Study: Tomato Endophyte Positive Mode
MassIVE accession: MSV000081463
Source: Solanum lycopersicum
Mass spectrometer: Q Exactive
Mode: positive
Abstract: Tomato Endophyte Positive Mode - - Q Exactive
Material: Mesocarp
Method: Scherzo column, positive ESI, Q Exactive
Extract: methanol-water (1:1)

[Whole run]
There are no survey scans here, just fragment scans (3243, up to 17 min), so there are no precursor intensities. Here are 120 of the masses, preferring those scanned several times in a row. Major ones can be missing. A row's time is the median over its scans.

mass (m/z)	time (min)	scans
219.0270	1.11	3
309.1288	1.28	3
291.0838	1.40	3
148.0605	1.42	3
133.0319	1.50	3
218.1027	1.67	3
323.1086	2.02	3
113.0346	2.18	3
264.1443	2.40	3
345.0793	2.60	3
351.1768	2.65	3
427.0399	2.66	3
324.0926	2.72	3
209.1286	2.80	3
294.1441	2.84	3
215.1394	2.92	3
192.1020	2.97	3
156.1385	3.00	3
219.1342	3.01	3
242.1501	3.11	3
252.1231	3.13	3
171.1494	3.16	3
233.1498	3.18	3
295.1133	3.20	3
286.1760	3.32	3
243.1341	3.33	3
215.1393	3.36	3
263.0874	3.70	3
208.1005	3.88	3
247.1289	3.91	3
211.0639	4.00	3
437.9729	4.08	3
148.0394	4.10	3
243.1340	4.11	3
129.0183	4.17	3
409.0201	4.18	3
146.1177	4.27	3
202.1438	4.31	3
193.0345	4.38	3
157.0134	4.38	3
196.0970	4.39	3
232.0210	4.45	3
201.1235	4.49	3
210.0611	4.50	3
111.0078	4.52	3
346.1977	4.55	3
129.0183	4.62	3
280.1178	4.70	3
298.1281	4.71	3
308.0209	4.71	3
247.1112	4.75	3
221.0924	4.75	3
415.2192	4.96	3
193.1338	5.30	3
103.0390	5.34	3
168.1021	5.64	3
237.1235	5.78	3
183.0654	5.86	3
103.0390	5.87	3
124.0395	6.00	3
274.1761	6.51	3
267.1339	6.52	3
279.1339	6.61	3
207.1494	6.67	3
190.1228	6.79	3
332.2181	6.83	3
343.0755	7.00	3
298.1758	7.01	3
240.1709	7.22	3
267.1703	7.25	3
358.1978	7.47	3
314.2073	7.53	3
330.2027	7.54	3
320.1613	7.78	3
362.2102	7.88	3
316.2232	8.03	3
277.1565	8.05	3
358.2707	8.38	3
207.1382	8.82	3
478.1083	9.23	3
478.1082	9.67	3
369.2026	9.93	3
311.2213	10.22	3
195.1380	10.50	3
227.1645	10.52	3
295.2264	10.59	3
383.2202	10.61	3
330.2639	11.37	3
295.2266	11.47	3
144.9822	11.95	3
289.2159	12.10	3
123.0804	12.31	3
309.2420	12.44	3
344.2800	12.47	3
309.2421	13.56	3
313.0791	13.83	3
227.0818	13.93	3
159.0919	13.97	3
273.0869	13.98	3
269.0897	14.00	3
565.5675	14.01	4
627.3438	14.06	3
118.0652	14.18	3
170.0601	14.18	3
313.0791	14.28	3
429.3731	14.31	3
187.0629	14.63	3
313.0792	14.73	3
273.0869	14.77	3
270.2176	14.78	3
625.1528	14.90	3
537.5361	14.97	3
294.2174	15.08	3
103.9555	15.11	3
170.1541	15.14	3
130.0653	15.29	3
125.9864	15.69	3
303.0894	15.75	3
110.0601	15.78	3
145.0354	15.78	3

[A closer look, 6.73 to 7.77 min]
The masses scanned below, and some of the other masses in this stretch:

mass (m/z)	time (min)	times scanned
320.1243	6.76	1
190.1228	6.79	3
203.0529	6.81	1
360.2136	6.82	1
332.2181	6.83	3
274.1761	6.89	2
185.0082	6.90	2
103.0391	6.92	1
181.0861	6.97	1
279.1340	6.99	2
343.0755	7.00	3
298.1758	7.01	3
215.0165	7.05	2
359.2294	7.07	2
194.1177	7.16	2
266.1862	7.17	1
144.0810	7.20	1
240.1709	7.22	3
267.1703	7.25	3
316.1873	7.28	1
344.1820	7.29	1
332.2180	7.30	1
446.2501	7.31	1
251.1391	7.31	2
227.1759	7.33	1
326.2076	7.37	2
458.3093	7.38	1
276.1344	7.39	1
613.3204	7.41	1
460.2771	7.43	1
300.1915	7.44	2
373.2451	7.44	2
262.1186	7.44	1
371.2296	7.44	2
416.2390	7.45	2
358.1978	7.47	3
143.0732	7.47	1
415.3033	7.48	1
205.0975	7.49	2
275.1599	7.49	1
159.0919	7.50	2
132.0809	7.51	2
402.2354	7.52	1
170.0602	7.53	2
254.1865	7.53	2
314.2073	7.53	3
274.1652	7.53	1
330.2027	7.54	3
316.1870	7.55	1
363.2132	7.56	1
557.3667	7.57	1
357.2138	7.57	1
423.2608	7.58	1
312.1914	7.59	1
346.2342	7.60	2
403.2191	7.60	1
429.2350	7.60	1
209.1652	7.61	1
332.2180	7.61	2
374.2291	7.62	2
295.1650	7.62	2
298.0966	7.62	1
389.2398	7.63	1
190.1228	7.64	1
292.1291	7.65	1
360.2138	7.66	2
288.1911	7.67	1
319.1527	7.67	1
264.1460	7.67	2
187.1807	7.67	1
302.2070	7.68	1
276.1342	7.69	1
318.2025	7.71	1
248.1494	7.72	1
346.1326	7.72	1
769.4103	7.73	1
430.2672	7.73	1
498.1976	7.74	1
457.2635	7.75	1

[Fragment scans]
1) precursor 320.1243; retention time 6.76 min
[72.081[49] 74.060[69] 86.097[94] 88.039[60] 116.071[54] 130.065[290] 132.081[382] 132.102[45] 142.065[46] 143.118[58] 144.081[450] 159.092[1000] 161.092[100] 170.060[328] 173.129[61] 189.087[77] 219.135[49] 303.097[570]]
Tentatively Tryptophyl-Aspartate, NC(Cc1c[nH]c2ccccc12)C(=O)NC(CC(=O)O)C(=O)O or a related isomer (C15H17N3O5, [M+H]+).
Peak formulas, by exact mass:
m/z 72.081 C4H10N+
m/z 74.060 C3H8NO+
m/z 86.097 C5H12N+
m/z 88.039 C3H6NO2+
m/z 116.071 C5H10NO2+
m/z 130.065 C9H8N+
m/z 132.081 C9H10N+
m/z 142.065 C10H8N+
m/z 144.081 C10H10N+
m/z 159.092 C10H11N2+
m/z 161.092 C6H13N2O3+
m/z 170.060 C11H8NO+
m/z 189.087 C7H13N2O4+
m/z 303.097 C15H15N2O5+

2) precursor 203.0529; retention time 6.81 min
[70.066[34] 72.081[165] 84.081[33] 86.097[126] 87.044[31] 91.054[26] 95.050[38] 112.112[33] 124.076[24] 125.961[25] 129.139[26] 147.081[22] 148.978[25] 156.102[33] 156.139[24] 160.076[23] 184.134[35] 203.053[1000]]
Fragments with one fitting formula: 91.054 C7H7+, 87.044 C4H7O2+. Commonly read as 91.054 (benzyl or tropylium), though other structures fit. No formula scored well. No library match.

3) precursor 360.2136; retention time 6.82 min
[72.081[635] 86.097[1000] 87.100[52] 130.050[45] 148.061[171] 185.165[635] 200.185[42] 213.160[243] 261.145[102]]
Tentatively Ile-Val-Glu, CCC(C)C(N)C(=O)NC(C(=O)NC(CCC(=O)O)C(=O)O)C(C)C or a related isomer (C16H29N3O6, [M+H]+).
Candidates for C16H29N3O6 [M+H]+, with the chance of each:
Ile-Val-Glu, CCC(C)C(N)C(=O)NC(C(=O)NC(CCC(=O)O)C(=O)O)C(C)C (0.29)
Leu-Val-Glu, CC(C)CC(N)C(=O)NC(C(=O)NC(CCC(=O)O)C(=O)O)C(C)C (0.06)
Val-Ile-Glu, CCC(C)C(NC(=O)C(N)C(C)C)C(=O)NC(CCC(=O)O)C(=O)O (0.04)
not listed (0.61)
Peak formulas, by exact mass:
m/z 72.081 C4H10N+
m/z 86.097 C5H12N+
m/z 130.050 C5H8NO3+
m/z 148.061 C5H10NO4+
m/z 185.165 C10H21N2O+
m/z 213.160 C11H21N2O2+
m/z 261.145 C11H21N2O5+

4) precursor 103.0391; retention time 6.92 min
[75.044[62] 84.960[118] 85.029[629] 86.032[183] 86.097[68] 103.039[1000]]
Neutral losses: H2O to 85.029. Fragments with one fitting formula: 85.029 C4H5O2+, 75.044 C3H7O2+. No formula scored well. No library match.

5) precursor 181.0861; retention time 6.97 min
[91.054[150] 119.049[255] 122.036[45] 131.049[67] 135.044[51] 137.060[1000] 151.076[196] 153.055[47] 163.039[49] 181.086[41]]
The ion is C10H13O3+. A better scan would help confirm this.
Peak formulas, by exact mass:
m/z 91.054 C7H7+
m/z 119.049 C8H7O+
m/z 131.049 C9H7O+
m/z 135.044 C8H7O2+
m/z 137.060 C8H9O2+
m/z 151.076 C9H11O2+
m/z 153.055 C8H9O3+
m/z 181.086 C10H13O3+ precursor

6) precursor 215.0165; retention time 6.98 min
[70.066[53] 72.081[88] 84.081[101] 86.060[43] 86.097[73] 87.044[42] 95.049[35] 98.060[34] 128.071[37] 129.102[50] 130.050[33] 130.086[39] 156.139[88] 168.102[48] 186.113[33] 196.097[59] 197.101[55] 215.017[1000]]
Fragments with one fitting formula: 87.044 C4H7O2+. No formula scored well. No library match.

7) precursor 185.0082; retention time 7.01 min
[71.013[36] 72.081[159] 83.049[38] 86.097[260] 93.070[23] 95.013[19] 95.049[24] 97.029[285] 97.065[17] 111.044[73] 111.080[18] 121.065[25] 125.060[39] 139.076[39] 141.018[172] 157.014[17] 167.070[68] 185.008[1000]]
Neutral losses: CO2 to 141.018. Fragments with one fitting formula: 157.014 C6H5O5+, 97.029 C5H5O2+, 95.013 C5H3O2+, 71.013 C3H3O2+. No formula scored well. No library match.

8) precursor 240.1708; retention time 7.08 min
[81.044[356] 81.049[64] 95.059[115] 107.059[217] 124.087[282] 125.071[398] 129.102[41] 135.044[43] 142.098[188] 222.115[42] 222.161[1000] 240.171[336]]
Best ion formula, uncertain: C12H22N3O2+. This spectrum alone may not be enough to confirm it.
Candidates for C12H21N3O2 [M+H]+, with the chance of each:
CCCCCC(=O)NC(CO)Cc1cnc[nH]1 (0.51)
not listed (0.49)
Peak formulas, by exact mass:
m/z 124.087 C6H10N3+
m/z 125.071 C6H9N2O+
m/z 129.102 C6H13N2O+
m/z 142.098 C6H12N3O+
m/z 222.161 C12H20N3O+
m/z 240.171 C12H22N3O2+ precursor

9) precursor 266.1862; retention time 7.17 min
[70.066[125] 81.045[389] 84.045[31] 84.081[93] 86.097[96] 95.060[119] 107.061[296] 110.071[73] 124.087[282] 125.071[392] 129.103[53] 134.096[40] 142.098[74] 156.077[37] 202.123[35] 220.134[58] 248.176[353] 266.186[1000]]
Best ion formula, uncertain: C14H24N3O2+. A better scan would help confirm this.
Peak formulas, by exact mass:
m/z 70.066 C4H8N+
m/z 81.045 C4H5N2+
m/z 84.045 C4H6NO+
m/z 84.081 C5H10N+
m/z 86.097 C5H12N+
m/z 95.060 C5H7N2+
m/z 107.061 C6H7N2+
m/z 110.071 C5H8N3+
m/z 124.087 C6H10N3+
m/z 125.071 C6H9N2O+
m/z 129.103 C6H13N2O+
m/z 134.096 C9H12N+
m/z 142.098 C6H12N3O+
m/z 156.077 C6H10N3O2+
m/z 202.123 C13H16NO+
m/z 220.134 C13H18NO2+
m/z 248.176 C14H22N3O+
m/z 266.186 C14H24N3O2+ precursor

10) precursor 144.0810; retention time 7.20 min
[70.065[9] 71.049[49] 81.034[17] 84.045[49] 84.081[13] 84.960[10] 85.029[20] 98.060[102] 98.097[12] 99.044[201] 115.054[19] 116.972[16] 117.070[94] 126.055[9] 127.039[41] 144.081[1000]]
Best ion formula, uncertain: C10H10N+.

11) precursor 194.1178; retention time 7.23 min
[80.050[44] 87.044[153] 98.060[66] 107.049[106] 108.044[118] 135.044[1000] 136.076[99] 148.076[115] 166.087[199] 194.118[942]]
C11H16NO2+; most likely C11H15NO2 as [M+H]+. No structure assigned.
Candidates, with the chance of each:
isoproterenol, CC(C)NCC(O)c1ccc(O)c(O)c1 as [M+H-H2O]+ (0.05)
2-phenyl-2-(propylamino)acetic acid, CCCNC(C(=O)O)c1ccccc1 as [M+H]+ (0.05)
2-phenyl-2-(propan-2-ylamino)acetic acid, CC(C)NC(C(=O)O)c1ccccc1 as [M+H]+ (0.03)
not listed (0.87)
Peak formulas, by exact mass:
m/z 80.050 C5H6N+
m/z 87.044 C4H7O2+
m/z 98.060 C5H8NO+
m/z 107.049 C7H7O+
m/z 108.044 C6H6NO+
m/z 135.044 C8H7O2+
m/z 136.076 C8H10NO+
m/z 148.076 C9H10NO+
m/z 166.087 C9H12NO2+
m/z 194.118 C11H16NO2+ precursor

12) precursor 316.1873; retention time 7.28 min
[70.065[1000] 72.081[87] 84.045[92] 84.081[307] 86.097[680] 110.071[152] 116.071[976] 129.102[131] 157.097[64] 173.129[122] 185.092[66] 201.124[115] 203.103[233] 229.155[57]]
Tentatively Ser-Leu-Pro, CC(C)CC(NC(=O)C(N)CO)C(=O)N1CCCC1C(=O)O or a related isomer (C14H25N3O5, [M+H]+).
Candidates for C14H25N3O5 [M+H]+, with the chance of each:
Ser-Leu-Pro, CC(C)CC(NC(=O)C(N)CO)C(=O)N1CCCC1C(=O)O (0.08)
Ser-Ile-Pro, CCC(C)C(NC(=O)C(N)CO)C(=O)N1CCCC1C(=O)O (0.04)
not listed (0.88)
Peak formulas, by exact mass:
m/z 70.065 C4H8N+
m/z 72.081 C4H10N+
m/z 84.045 C4H6NO+
m/z 84.081 C5H10N+
m/z 86.097 C5H12N+
m/z 110.071 C5H8N3+
m/z 116.071 C5H10NO2+
m/z 129.102 C6H13N2O+
m/z 157.097 C7H13N2O2+
m/z 173.129 C8H17N2O2+
m/z 185.092 C8H13N2O3+
m/z 201.124 C9H17N2O3+
m/z 203.103 C8H15N2O4+
m/z 229.155 C11H21N2O3+

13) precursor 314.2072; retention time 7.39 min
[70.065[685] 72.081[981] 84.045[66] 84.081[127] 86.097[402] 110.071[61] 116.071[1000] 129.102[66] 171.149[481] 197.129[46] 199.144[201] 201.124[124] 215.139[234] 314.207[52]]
Tentatively Val-Val-Pro, CC(C)C(N)C(=O)NC(C(=O)N1CCCC1C(=O)O)C(C)C or a related isomer (C15H27N3O4, [M+H]+).
Peak formulas, by exact mass:
m/z 70.065 C4H8N+
m/z 72.081 C4H10N+
m/z 84.045 C4H6NO+
m/z 84.081 C5H10N+
m/z 86.097 C5H12N+
m/z 110.071 C5H8N3+
m/z 116.071 C5H10NO2+
m/z 129.102 C6H13N2O+
m/z 171.149 C9H19N2O+
m/z 197.129 C10H17N2O2+
m/z 199.144 C10H19N2O2+
m/z 201.124 C9H17N2O3+
m/z 215.139 C10H19N2O3+
m/z 314.207 C15H28N3O4+ precursor

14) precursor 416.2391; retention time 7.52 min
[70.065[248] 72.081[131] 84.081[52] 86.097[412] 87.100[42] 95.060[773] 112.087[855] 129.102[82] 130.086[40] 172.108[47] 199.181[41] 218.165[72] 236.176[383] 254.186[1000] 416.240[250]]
C19H34N3O7+; most likely C19H33N3O7 as [M+H]+. No structure assigned.
Candidates for C19H33N3O7 [M+H]+, with the chance of each:
O=C(CCCCCCCOC1OC(CO)C(O)C(O)C1O)NCCc1cnc[nH]1 (in silico) (0.06)
CC(CCCCCC(=O)NCCc1cnc[nH]1)OC1OC(CO)C(O)C(O)C1O (in silico) (0.06)
CCCCCC(CC(=O)NCCc1cnc[nH]1)OC1OC(CO)C(O)C(O)C1O (in silico) (0.04)
not listed (0.84)
Peak formulas, by exact mass:
m/z 70.065 C4H8N+
m/z 72.081 C4H10N+
m/z 84.081 C5H10N+
m/z 86.097 C5H12N+
m/z 95.060 C5H7N2+
m/z 112.087 C5H10N3+
m/z 129.102 C6H13N2O+
m/z 130.086 C6H12NO2+
m/z 172.108 C7H14N3O2+
m/z 199.181 C11H23N2O+
m/z 218.165 C13H20N3+
m/z 236.176 C13H22N3O+
m/z 254.186 C13H24N3O2+
m/z 416.240 C19H34N3O7+ precursor

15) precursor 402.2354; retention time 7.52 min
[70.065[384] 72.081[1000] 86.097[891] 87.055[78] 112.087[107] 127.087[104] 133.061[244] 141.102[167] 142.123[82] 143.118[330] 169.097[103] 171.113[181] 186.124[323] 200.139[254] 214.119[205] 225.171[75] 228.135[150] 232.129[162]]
C17H32N5O6+; most likely C17H31N5O6 as [M+H]+. No structure assigned.
Peak formulas, by exact mass:
m/z 70.065 C4H8N+
m/z 72.081 C4H10N+
m/z 86.097 C5H12N+
m/z 87.055 C3H7N2O+
m/z 112.087 C5H10N3+
m/z 127.087 C6H11N2O+
m/z 133.061 C4H9N2O3+
m/z 141.102 C7H13N2O+
m/z 142.123 C8H16NO+
m/z 143.118 C7H15N2O+
m/z 169.097 C8H13N2O2+
m/z 171.113 C8H15N2O2+
m/z 186.124 C8H16N3O2+
m/z 200.139 C9H18N3O2+
m/z 214.119 C9H16N3O3+
m/z 225.171 C11H21N4O+
m/z 228.135 C10H18N3O3+
m/z 232.129 C9H18N3O4+

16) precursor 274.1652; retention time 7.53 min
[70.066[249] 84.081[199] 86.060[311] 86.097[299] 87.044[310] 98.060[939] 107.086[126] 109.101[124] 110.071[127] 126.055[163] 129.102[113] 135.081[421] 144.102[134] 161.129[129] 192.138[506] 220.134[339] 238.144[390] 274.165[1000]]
C13H24NO5+; most likely C13H23NO5 as [M+H]+. No structure assigned.
Peak formulas, by exact mass:
m/z 70.066 C4H8N+
m/z 84.081 C5H10N+
m/z 86.060 C4H8NO+
m/z 86.097 C5H12N+
m/z 87.044 C4H7O2+
m/z 98.060 C5H8NO+
m/z 107.086 C8H11+
m/z 109.101 C8H13+
m/z 126.055 C6H8NO2+
m/z 135.081 C9H11O+
m/z 144.102 C7H14NO2+
m/z 192.138 C12H18NO+
m/z 220.134 C13H18NO2+
m/z 238.144 C13H20NO3+
m/z 274.165 C13H24NO5+ precursor

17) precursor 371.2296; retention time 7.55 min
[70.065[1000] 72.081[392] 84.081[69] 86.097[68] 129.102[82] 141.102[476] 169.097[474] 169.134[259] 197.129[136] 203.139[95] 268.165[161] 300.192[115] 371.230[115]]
C17H31N4O5+; most likely C17H30N4O5 as [M+H]+. No structure assigned. Likely class: Polypeptides.
Candidates for C17H30N4O5 [M+H]+, with the chance of each:
COC(=O)C(C)NC(=O)C(NC(=O)C1CCCN1C(=O)C(C)N)C(C)C (in silico) (0.13)
not listed (0.87)
Peak formulas, by exact mass:
m/z 70.065 C4H8N+
m/z 72.081 C4H10N+
m/z 84.081 C5H10N+
m/z 86.097 C5H12N+
m/z 129.102 C6H13N2O+
m/z 141.102 C7H13N2O+
m/z 169.097 C8H13N2O2+
m/z 169.134 C9H17N2O+
m/z 197.129 C10H17N2O2+
m/z 203.139 C9H19N2O3+
m/z 268.165 C13H22N3O3+
m/z 300.192 C14H26N3O4+
m/z 371.230 C17H31N4O5+ precursor

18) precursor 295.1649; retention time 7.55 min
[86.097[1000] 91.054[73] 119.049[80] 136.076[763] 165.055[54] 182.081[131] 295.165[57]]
Putatively Ile-Tyr (C15H22N2O4, [M+H]+): CCC(C)C(N)C(=O)NC(Cc1ccc(O)cc1)C(=O)O A positional isomer or stereoisomer could give the same spectrum.
Peak formulas, by exact mass:
m/z 86.097 C5H12N+
m/z 91.054 C7H7+
m/z 119.049 C8H7O+
m/z 136.076 C8H10NO+
m/z 165.055 C9H9O3+
m/z 182.081 C9H12NO3+
m/z 295.165 C15H23N2O4+ precursor

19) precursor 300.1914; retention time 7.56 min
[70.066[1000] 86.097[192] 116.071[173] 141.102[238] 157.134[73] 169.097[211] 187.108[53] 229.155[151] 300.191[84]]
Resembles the [M+H]+ spectrum of diprotin A (CCC(C)C(N)C(=O)N1CCCC1C(=O)NC(C(=O)O)C(C)CC, m/z 342.2387); the precursor differs by -C3H6. (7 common, 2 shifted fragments) That gives C14H25N3O4 ([M+H]+). Treat the relationship as a lead only.
Peak formulas, by exact mass:
m/z 70.066 C4H8N+
m/z 86.097 C5H12N+
m/z 116.071 C5H10NO2+
m/z 141.102 C7H13N2O+
m/z 169.097 C8H13N2O2+
m/z 187.108 C8H15N2O3+
m/z 229.155 C11H21N2O3+
m/z 300.191 C14H26N3O4+ precursor

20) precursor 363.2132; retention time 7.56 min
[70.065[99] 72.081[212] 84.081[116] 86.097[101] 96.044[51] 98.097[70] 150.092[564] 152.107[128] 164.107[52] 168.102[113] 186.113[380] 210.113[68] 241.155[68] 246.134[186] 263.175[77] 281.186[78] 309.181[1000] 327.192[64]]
C16H31N2O7+; most likely C16H30N2O7 as [M+H]+. No structure assigned.
Peak formulas, by exact mass:
m/z 70.065 C4H8N+
m/z 72.081 C4H10N+
m/z 84.081 C5H10N+
m/z 86.097 C5H12N+
m/z 96.044 C5H6NO+
m/z 98.097 C6H12N+
m/z 150.092 C9H12NO+
m/z 152.107 C9H14NO+
m/z 164.107 C10H14NO+
m/z 168.102 C9H14NO2+
m/z 186.113 C9H16NO3+
m/z 241.155 C12H21N2O3+
m/z 246.134 C11H20NO5+
m/z 263.175 C15H23N2O2+
m/z 281.186 C15H25N2O3+
m/z 309.181 C16H25N2O4+
m/z 327.192 C16H27N2O5+

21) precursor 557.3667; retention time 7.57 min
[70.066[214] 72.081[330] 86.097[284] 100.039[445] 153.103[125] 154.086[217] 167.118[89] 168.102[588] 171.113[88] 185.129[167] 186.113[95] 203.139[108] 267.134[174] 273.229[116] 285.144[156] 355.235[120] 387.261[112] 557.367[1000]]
C26H49N6O7+; most likely C26H48N6O7 as [M+H]+. No structure assigned.
Candidates for C26H48N6O7 [M+H]+, with the chance of each:
NCCCCNC(=O)CCC(=O)NCCCCCNC(=O)CCC(=O)NCCCCCNC(=O)CCC(=O)O (in silico) (0.20)
not listed (0.80)
Peak formulas, by exact mass:
m/z 70.066 C4H8N+
m/z 72.081 C4H10N+
m/z 86.097 C5H12N+
m/z 100.039 C4H6NO2+
m/z 153.103 C8H13N2O+
m/z 154.086 C8H12NO2+
m/z 167.118 C9H15N2O+
m/z 168.102 C9H14NO2+
m/z 171.113 C8H15N2O2+
m/z 185.129 C9H17N2O2+
m/z 186.113 C9H16NO3+
m/z 203.139 C9H19N2O3+
m/z 267.134 C13H19N2O4+
m/z 273.229 C13H29N4O2+
m/z 285.144 C13H21N2O5+
m/z 355.235 C17H31N4O4+
m/z 387.261 C18H35N4O5+
m/z 557.367 C26H49N6O7+ precursor

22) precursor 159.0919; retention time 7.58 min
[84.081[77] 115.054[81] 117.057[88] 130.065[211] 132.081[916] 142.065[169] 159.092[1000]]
The ion is C10H11N2+. Possibly formed in the source.
Peak formulas, by exact mass:
m/z 115.054 C9H7+
m/z 130.065 C9H8N+
m/z 132.081 C9H10N+
m/z 142.065 C10H8N+
m/z 159.092 C10H11N2+ precursor

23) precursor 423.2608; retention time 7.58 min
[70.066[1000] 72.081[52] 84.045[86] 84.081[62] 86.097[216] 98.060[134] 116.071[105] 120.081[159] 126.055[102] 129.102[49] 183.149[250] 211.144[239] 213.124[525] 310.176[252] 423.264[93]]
C21H35N4O5+; most likely C21H34N4O5 as [M+H]+. No structure assigned.
Candidates for C21H34N4O5 [M+H]+, with the chance of each:
CC(C)CC(NC(=O)C1CCCN1)C(=O)N1CCCC1C(=O)N1CCCC1C(=O)O (in silico) (0.07)
CCC(C)C(NC(=O)C1CCCN1)C(=O)N1CCCC1C(=O)N1CCCC1C(=O)O (in silico) (0.06)
not listed (0.87)
Peak formulas, by exact mass:
m/z 70.066 C4H8N+
m/z 72.081 C4H10N+
m/z 84.045 C4H6NO+
m/z 84.081 C5H10N+
m/z 86.097 C5H12N+
m/z 98.060 C5H8NO+
m/z 116.071 C5H10NO2+
m/z 120.081 C8H10N+
m/z 126.055 C6H8NO2+
m/z 129.102 C6H13N2O+
m/z 183.149 C10H19N2O+
m/z 211.144 C11H19N2O2+
m/z 213.124 C10H17N2O3+
m/z 310.176 C15H24N3O4+
m/z 423.264 C21H35N4O5+ precursor

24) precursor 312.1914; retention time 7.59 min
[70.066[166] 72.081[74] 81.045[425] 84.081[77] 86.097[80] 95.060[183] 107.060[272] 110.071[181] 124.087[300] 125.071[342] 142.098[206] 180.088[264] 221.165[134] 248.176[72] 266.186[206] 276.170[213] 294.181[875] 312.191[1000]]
Comes out with scan 18, and the two masses fit one molecule, C15H22N2O4, as [M+H]+ there and [M+NH4]+ here. That would make the ion C15H26N3O4+.
Candidates for C15H25N3O4 [M+H]+, with the chance of each:
O=C(O)CCCCCCCC(=O)NC(CO)Cc1cnc[nH]1 (in silico) (0.22)
not listed (0.78)
Peak formulas, by exact mass:
m/z 70.066 C4H8N+
m/z 72.081 C4H10N+
m/z 81.045 C4H5N2+
m/z 84.081 C5H10N+
m/z 86.097 C5H12N+
m/z 95.060 C5H7N2+
m/z 107.060 C6H7N2+
m/z 110.071 C5H8N3+
m/z 124.087 C6H10N3+
m/z 125.071 C6H9N2O+
m/z 142.098 C6H12N3O+
m/z 221.165 C13H21N2O+
m/z 248.176 C14H22N3O+
m/z 266.186 C14H24N3O2+
m/z 276.170 C15H22N3O2+
m/z 294.181 C15H24N3O3+
m/z 312.191 C15H26N3O4+ precursor

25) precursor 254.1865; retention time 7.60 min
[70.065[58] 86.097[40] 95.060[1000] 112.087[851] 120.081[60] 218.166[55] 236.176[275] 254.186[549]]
C13H24N3O2+; most likely C13H23N3O2 as [M+H]+. No structure assigned.
Candidates for C13H23N3O2 [M+H]+, with the chance of each:
CCCCCC(O)CC(=O)NCCc1cnc[nH]1 (in silico) (0.14)
not listed (0.86)
Peak formulas, by exact mass:
m/z 70.065 C4H8N+
m/z 86.097 C5H12N+
m/z 95.060 C5H7N2+
m/z 112.087 C5H10N3+
m/z 120.081 C8H10N+
m/z 218.166 C13H20N3+
m/z 236.176 C13H22N3O+
m/z 254.186 C13H24N3O2+ precursor

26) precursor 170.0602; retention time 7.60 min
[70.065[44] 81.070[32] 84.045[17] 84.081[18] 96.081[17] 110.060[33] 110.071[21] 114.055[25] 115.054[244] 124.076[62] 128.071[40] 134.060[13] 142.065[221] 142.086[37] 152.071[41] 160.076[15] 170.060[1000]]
The ion is C11H8NO+.
Peak formulas, by exact mass:
m/z 115.054 C9H7+
m/z 142.065 C10H8N+
m/z 170.060 C11H8NO+ precursor

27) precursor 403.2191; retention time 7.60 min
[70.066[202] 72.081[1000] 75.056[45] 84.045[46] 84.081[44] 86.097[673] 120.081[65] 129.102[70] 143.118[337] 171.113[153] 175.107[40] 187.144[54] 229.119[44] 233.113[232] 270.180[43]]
C17H31N4O7+; most likely C17H30N4O7 as [M+H]+. No structure assigned.
Candidates for C17H30N4O7 [M+H]+, with the chance of each:
CC(C)CC(NC(=O)CN)C(=O)NC(C(=O)NC(CC(=O)O)C(=O)O)C(C)C (in silico) (0.07)
CCC(C)C(NC(=O)CN)C(=O)NC(C(=O)NC(CC(=O)O)C(=O)O)C(C)C (in silico) (0.04)
not listed (0.89)
Peak formulas, by exact mass:
m/z 70.066 C4H8N+
m/z 72.081 C4H10N+
m/z 75.056 C2H7N2O+
m/z 84.045 C4H6NO+
m/z 84.081 C5H10N+
m/z 86.097 C5H12N+
m/z 120.081 C8H10N+
m/z 129.102 C6H13N2O+
m/z 143.118 C7H15N2O+
m/z 171.113 C8H15N2O2+
m/z 175.107 C7H15N2O3+
m/z 187.144 C9H19N2O2+
m/z 229.119 C10H17N2O4+
m/z 233.113 C9H17N2O5+
m/z 270.180 C13H24N3O3+

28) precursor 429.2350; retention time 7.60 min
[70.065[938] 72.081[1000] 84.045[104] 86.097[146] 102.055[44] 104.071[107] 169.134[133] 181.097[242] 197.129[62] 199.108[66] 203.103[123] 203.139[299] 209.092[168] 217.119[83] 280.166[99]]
C19H33N4O7+; most likely C19H32N4O7 as [M+H]+. No structure assigned.
Peak formulas, by exact mass:
m/z 70.065 C4H8N+
m/z 72.081 C4H10N+
m/z 84.045 C4H6NO+
m/z 86.097 C5H12N+
m/z 102.055 C4H8NO2+
m/z 104.071 C4H10NO2+
m/z 169.134 C9H17N2O+
m/z 181.097 C9H13N2O2+
m/z 197.129 C10H17N2O2+
m/z 199.108 C9H15N2O3+
m/z 203.103 C8H15N2O4+
m/z 203.139 C9H19N2O3+
m/z 209.092 C10H13N2O3+
m/z 217.119 C9H17N2O4+
m/z 280.166 C14H22N3O3+

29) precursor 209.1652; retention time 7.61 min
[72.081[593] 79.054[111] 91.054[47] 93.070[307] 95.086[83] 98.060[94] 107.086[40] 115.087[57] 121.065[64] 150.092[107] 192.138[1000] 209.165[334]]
The ion is C12H21N2O+.
Peak formulas, by exact mass:
m/z 72.081 C4H10N+
m/z 79.054 C6H7+
m/z 91.054 C7H7+
m/z 93.070 C7H9+
m/z 95.086 C7H11+
m/z 98.060 C5H8NO+
m/z 107.086 C8H11+
m/z 115.087 C5H11N2O+
m/z 121.065 C8H9O+
m/z 150.092 C9H12NO+
m/z 192.138 C12H18NO+
m/z 209.165 C12H21N2O+ precursor

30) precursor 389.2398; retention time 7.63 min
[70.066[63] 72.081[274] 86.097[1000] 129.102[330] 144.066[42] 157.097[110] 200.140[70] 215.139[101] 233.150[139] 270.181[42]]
C17H33N4O6+; most likely C17H32N4O6 as [M+H]+. No structure assigned.
Peak formulas, by exact mass:
m/z 70.066 C4H8N+
m/z 72.081 C4H10N+
m/z 86.097 C5H12N+
m/z 129.102 C6H13N2O+
m/z 144.066 C6H10NO3+
m/z 157.097 C7H13N2O2+
m/z 200.140 C9H18N3O2+
m/z 215.139 C10H19N2O3+
m/z 233.150 C10H21N2O4+
m/z 270.181 C13H24N3O3+

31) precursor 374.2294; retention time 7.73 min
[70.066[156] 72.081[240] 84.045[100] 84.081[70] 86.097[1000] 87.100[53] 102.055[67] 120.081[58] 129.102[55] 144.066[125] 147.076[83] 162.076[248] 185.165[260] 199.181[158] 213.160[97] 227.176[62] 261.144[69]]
C17H32N3O6+; most likely C17H31N3O6 as [M+H]+. No structure assigned.
Peak formulas, by exact mass:
m/z 70.066 C4H8N+
m/z 72.081 C4H10N+
m/z 84.045 C4H6NO+
m/z 84.081 C5H10N+
m/z 86.097 C5H12N+
m/z 102.055 C4H8NO2+
m/z 120.081 C8H10N+
m/z 129.102 C6H13N2O+
m/z 144.066 C6H10NO3+
m/z 147.076 C5H11N2O3+
m/z 162.076 C6H12NO4+
m/z 185.165 C10H21N2O+
m/z 199.181 C11H23N2O+
m/z 213.160 C11H21N2O2+
m/z 227.176 C12H23N2O2+
m/z 261.144 C11H21N2O5+

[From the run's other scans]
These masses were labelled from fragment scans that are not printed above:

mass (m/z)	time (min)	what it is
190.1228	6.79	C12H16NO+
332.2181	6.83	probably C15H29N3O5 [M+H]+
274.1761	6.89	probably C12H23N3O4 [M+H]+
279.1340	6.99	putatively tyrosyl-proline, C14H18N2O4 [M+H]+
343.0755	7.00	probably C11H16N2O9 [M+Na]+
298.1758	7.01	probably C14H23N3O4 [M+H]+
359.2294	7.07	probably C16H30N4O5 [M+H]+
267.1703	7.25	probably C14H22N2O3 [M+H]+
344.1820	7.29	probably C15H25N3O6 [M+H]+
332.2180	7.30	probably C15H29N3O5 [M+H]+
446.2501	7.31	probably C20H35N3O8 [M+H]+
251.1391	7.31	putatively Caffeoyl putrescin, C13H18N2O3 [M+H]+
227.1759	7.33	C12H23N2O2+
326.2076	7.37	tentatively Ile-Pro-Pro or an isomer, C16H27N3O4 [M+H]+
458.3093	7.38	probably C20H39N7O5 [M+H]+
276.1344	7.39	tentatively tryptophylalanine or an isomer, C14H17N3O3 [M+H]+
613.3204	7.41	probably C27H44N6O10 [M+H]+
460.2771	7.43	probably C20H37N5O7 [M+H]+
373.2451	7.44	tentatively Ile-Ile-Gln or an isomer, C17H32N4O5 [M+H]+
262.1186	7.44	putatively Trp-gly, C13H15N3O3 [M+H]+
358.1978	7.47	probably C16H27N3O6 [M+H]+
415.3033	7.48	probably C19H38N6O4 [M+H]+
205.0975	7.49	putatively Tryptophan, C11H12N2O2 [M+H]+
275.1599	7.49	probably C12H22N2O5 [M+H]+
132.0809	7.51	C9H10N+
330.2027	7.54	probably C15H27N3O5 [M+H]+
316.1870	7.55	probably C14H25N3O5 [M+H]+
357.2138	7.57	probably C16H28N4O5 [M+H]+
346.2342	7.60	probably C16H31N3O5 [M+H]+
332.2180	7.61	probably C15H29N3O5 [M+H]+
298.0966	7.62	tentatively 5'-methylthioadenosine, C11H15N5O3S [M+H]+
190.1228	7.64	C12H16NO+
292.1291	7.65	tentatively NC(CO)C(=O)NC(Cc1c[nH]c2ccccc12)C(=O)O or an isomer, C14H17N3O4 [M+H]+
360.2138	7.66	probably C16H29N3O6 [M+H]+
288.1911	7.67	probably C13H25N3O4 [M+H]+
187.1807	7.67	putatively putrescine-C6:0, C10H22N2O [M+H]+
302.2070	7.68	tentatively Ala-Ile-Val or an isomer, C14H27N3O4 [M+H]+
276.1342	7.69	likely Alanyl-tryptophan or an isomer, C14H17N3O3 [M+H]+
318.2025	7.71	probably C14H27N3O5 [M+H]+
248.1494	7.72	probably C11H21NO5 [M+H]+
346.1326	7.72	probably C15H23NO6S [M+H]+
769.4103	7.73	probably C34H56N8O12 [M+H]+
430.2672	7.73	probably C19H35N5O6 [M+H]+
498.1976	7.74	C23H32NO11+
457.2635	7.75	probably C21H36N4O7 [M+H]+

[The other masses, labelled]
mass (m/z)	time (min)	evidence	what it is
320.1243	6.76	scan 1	tentatively Tryptophyl-Aspartate or an isomer, C15H17N3O5 [M+H]+
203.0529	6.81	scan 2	unlabelled
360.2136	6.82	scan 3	tentatively Ile-Val-Glu or an isomer, C16H29N3O6 [M+H]+
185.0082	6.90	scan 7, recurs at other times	unlabelled (perhaps background, or a peak's tail)
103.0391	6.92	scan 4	unlabelled
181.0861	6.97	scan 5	probably C10H13O3+
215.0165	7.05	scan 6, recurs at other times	unlabelled (perhaps background, or a peak's tail)
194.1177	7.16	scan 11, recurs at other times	probably C11H15NO2 [M+H]+ (perhaps background, or a peak's tail)
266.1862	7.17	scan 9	tentatively C14H24N3O2+
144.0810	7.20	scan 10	tentatively C10H10N+
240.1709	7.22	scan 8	tentatively C12H22N3O2+
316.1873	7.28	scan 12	tentatively Ser-Leu-Pro or an isomer, C14H25N3O5 [M+H]+
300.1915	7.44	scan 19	probably C14H25N3O4 [M+H]+
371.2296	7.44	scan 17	probably C17H30N4O5 [M+H]+
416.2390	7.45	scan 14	probably C19H33N3O7 [M+H]+
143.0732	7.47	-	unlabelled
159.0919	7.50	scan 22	C10H11N2+
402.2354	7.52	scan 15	probably C17H31N5O6 [M+H]+
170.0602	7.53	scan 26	C11H8NO+
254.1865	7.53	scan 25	probably C13H23N3O2 [M+H]+
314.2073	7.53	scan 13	tentatively Val-Val-Pro or an isomer, C15H27N3O4 [M+H]+
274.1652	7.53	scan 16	probably C13H23NO5 [M+H]+
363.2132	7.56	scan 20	probably C16H30N2O7 [M+H]+
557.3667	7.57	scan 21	probably C26H48N6O7 [M+H]+
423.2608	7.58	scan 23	probably C21H34N4O5 [M+H]+
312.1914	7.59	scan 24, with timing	probably [M+NH4]+ of the molecule that gives 295.1650 (putatively Ile-Tyr or an isomer)
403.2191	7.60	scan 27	probably C17H30N4O7 [M+H]+
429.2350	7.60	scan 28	probably C19H32N4O7 [M+H]+
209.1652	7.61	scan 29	C12H21N2O+
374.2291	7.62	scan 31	probably C17H31N3O6 [M+H]+
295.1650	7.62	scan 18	putatively Ile-Tyr or an isomer, C15H22N2O4 [M+H]+
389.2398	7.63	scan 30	probably C17H32N4O6 [M+H]+
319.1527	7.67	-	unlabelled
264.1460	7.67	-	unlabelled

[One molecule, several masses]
- At 7.62 min, 2 masses probably come from one molecule, putatively Ile-Tyr or an isomer (C15H22N2O4): 295.1650 [M+H]+ and 312.1914 [M+NH4]+.